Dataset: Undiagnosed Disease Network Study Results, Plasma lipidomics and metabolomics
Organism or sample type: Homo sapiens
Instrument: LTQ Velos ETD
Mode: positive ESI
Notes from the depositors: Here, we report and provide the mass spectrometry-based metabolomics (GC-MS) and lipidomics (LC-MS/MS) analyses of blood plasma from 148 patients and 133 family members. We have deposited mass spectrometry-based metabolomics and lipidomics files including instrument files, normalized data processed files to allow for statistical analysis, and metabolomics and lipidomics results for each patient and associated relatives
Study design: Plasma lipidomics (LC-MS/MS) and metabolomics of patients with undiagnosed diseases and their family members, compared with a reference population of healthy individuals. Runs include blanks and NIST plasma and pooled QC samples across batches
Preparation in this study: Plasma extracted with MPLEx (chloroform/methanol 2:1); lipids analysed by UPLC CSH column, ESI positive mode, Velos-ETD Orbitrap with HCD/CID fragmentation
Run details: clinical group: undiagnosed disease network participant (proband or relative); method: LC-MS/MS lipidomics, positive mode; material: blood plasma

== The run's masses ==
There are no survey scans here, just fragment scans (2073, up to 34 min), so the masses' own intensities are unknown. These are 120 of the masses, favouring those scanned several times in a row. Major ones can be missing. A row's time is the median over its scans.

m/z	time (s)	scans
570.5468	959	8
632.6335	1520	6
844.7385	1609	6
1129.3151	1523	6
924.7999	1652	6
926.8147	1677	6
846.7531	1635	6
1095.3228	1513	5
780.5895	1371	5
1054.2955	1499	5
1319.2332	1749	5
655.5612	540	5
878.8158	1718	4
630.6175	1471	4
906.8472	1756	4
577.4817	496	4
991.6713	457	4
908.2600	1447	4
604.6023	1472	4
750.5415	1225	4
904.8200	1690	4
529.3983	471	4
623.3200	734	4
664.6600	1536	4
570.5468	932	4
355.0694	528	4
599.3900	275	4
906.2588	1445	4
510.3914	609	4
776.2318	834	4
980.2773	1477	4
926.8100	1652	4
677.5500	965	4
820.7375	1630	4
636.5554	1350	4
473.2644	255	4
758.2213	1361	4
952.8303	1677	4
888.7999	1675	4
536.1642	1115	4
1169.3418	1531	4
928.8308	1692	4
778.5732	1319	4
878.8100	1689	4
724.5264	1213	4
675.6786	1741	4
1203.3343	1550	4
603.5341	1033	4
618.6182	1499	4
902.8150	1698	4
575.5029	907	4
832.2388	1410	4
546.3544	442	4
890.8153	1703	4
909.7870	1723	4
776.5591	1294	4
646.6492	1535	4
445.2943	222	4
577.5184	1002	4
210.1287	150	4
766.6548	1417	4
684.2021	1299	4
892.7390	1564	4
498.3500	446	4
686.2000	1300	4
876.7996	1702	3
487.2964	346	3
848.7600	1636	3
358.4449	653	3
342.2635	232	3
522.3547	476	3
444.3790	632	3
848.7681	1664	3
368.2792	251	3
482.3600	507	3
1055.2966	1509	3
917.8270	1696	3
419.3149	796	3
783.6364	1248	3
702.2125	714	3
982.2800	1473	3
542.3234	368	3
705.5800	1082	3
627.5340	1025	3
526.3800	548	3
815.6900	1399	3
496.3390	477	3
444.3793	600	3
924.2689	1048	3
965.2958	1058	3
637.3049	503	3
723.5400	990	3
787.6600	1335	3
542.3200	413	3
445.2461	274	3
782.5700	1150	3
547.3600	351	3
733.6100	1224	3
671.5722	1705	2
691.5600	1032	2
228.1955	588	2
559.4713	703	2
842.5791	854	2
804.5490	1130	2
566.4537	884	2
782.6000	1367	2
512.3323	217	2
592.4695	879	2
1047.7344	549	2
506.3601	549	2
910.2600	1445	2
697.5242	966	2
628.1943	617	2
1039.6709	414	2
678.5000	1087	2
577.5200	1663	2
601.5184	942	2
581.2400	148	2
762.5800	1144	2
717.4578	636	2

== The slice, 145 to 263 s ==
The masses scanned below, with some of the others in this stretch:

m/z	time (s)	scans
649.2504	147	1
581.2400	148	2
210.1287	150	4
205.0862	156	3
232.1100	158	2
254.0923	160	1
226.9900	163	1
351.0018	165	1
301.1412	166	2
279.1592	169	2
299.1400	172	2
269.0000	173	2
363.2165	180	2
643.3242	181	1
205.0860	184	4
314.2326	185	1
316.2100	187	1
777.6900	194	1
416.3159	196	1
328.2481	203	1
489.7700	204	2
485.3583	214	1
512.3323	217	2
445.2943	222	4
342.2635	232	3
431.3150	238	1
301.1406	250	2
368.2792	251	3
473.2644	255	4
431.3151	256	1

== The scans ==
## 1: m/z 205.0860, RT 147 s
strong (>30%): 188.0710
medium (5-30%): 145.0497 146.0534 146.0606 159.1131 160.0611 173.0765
Best ion formula, uncertain: C12H13O3+. Possibly formed in the source.

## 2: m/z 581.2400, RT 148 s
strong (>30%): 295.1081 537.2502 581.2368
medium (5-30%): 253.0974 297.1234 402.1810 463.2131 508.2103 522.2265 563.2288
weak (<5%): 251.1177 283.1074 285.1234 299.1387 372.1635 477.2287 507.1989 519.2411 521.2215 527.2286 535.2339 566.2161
Likely formula C33H32N4O6 ([M+H]+, ion C33H33N4O6+). (p = 0.75). Class: Tetrapyrroles and derivatives.
Annotated peaks: 581.2368 precursor | 563.2288 C33H31N4O5+ (H2O lost) | 537.2502 C32H33N4O4+ (CO2 lost) | 535.2339 C32H31N4O4+ (CH2O2 lost) | 527.2286 C30H31N4O5+ (C3H2O lost) | 519.2411 C32H31N4O3+ (CH2O3 lost) | 508.2103 C30H28N4O4+• | 402.1810 C24H24N3O3+ | 299.1387 C17H19N2O3+ | 297.1234 C17H17N2O3+ | 295.1081 C17H15N2O3+ | 285.1234 C16H17N2O3+ | 283.1074 C16H15N2O3+ | 253.0974 C15H13N2O2+ | 251.1177 C16H15N2O+

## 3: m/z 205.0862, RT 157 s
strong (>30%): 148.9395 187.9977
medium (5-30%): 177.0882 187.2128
Likely inorganic or metal-containing ion. A better scan would help confirm this. (p = 0.78)

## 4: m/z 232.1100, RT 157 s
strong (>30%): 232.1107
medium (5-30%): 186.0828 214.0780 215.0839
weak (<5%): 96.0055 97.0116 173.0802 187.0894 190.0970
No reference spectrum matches. No confident formula. Precursor loses NH3 to 215.0839, CH3NO to 187.0894.

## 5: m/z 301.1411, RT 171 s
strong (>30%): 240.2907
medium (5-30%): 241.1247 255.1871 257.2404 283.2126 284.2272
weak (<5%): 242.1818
Best ion formula, uncertain: C16H22NaO4+. A better scan would help confirm this. Some main peaks are unassigned, so the spectrum may be mixed.

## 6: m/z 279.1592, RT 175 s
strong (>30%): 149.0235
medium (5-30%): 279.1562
Likely formula C16H22O4 ([M+H]+, ion C16H23O4+). (p = 0.77). Class: Benzene and substituted derivatives.
Annotated peaks: 279.1562 precursor | 149.0235 C8H5O3+
Possible structures for C16H22O4 [M+H]+ (probability): Dibutyl phthalate, CCCCOC(=O)c1ccccc1C(=O)OCCCC: 27% | Diisobutyl phthalate, CC(C)COC(=O)c1ccccc1C(=O)OCC(C)C: 5% | Octyl hydrogen phthalate, CCCCCCCCOC(=O)c1ccccc1C(=O)O: 4% | not listed: 64%

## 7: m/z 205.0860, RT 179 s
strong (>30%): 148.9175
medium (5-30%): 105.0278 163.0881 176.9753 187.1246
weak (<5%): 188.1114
Best ion formula, uncertain: C12H13O3+. A better scan would help confirm this. Some main peaks are unassigned, so the spectrum may be mixed.

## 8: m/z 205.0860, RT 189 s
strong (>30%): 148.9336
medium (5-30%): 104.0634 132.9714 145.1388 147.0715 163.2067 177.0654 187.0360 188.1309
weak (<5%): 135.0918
Best ion formula, uncertain: C12H13O3+. A better scan would help confirm this. Some main peaks are unassigned, so the spectrum may be mixed.

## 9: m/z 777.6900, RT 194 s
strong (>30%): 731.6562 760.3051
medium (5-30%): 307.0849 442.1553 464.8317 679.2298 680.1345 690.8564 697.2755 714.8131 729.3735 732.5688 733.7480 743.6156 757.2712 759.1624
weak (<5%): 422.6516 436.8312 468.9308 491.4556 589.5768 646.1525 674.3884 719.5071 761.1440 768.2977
Best ion formula, uncertain: C47H94NaO6+. A better scan would help confirm this. Some main peaks are unassigned, so the spectrum may be mixed.

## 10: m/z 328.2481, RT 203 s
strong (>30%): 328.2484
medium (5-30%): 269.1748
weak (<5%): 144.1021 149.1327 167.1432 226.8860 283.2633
The ion is C18H34NO4+. (p = 1.00). Class: Fatty Acyls.
Annotated peaks: 328.2484 precursor | 269.1748 C15H25O4+ (C3H9N lost) | 167.1432 C11H19O+ | 149.1327 C11H17+ | 144.1021 C7H14NO2+

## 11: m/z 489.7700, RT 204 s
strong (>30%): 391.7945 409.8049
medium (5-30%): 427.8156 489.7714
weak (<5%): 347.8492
Likely inorganic or metal-containing ion. (p = 0.80)

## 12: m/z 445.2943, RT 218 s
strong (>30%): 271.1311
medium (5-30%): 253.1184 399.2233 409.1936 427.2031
The ion is C27H41O5+. A better scan would help confirm this.

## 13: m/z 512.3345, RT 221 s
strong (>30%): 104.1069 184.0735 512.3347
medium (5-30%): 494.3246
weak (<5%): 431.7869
A weak lead: LPC 16:0;O, C24H50NO8P, [M+H]+. (p = 0.99).
Annotated peaks: 512.3347 precursor | 494.3246 C24H49NO7P+ (H2O lost) | 184.0735 C5H15NO4P+ | 104.1069 C5H14NO+

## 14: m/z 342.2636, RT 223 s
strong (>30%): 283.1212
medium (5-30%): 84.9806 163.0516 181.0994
The ion is C19H36NO4+. A better scan would help confirm this. Some main peaks are unassigned, so the spectrum may be mixed.

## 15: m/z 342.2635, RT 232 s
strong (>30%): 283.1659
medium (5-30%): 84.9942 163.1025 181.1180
Best ion formula, uncertain: C19H36NO4+. A better scan would help confirm this. Some main peaks are unassigned, so the spectrum may be mixed.

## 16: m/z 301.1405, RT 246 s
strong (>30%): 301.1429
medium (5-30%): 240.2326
Best ion formula, uncertain: C16H22NaO4+.

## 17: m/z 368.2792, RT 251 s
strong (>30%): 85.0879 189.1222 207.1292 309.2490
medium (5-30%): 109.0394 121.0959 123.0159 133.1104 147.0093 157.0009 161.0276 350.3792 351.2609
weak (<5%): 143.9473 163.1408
Best ion formula, uncertain: C21H38NO4+. Some main peaks are unassigned, so the spectrum may be mixed.

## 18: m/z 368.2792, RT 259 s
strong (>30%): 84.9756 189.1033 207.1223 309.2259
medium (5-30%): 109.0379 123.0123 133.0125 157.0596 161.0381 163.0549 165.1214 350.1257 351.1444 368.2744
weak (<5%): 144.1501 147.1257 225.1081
Best ion formula, uncertain: C21H38NO4+. A better scan would help confirm this. Some main peaks are unassigned, so the spectrum may be mixed.

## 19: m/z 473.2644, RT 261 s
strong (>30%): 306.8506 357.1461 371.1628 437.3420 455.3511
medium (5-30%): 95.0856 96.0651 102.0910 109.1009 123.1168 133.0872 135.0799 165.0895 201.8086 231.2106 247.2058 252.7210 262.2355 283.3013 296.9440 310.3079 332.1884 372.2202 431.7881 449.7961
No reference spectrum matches. No confident formula. Fragments with one fitting formula: 123.1168 C9H15+, 109.1009 C8H13+, 102.0910 C5H12NO+, 95.0856 C7H11+.

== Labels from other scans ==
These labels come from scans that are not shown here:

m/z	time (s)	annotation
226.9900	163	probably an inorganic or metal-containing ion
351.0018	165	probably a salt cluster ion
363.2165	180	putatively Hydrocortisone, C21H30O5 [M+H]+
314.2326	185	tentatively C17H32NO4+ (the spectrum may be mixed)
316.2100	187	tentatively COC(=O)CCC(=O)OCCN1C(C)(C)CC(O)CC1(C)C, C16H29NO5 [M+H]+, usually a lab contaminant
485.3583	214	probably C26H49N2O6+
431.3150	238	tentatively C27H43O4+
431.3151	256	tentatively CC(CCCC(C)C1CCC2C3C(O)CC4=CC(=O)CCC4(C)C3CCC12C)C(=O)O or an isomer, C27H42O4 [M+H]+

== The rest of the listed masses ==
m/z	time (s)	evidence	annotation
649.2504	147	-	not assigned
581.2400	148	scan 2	probably C33H32N4O6 [M+H]+
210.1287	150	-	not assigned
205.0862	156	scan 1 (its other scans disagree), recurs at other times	tentatively C12H13O3+ (perhaps background, or a peak's tail)
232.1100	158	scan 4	not assigned
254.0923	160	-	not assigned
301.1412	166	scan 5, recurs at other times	tentatively C16H22NaO4+ (the spectrum may be mixed) (perhaps background, or a peak's tail)
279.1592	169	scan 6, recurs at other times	probably C16H22O4 [M+H]+ (perhaps background, or a peak's tail)
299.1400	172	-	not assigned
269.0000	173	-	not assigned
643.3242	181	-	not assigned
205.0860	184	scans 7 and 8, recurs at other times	tentatively C12H13O3+ (the spectrum may be mixed) (perhaps background, or a peak's tail)
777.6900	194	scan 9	tentatively C47H94NaO6+ (the spectrum may be mixed)
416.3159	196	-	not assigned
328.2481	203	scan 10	C18H34NO4+
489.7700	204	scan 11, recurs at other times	probably an inorganic or metal-containing ion (perhaps background, or a peak's tail)
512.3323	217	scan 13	tentatively LPC 16:0;O, C24H50NO8P [M+H]+
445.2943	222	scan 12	probably C27H41O5+
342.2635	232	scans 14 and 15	probably C19H36NO4+ (the spectrum may be mixed)
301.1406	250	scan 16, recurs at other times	tentatively C16H22NaO4+ (perhaps background, or a peak's tail)
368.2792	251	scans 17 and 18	tentatively C21H38NO4+ (the spectrum may be mixed)
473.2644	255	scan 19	not assigned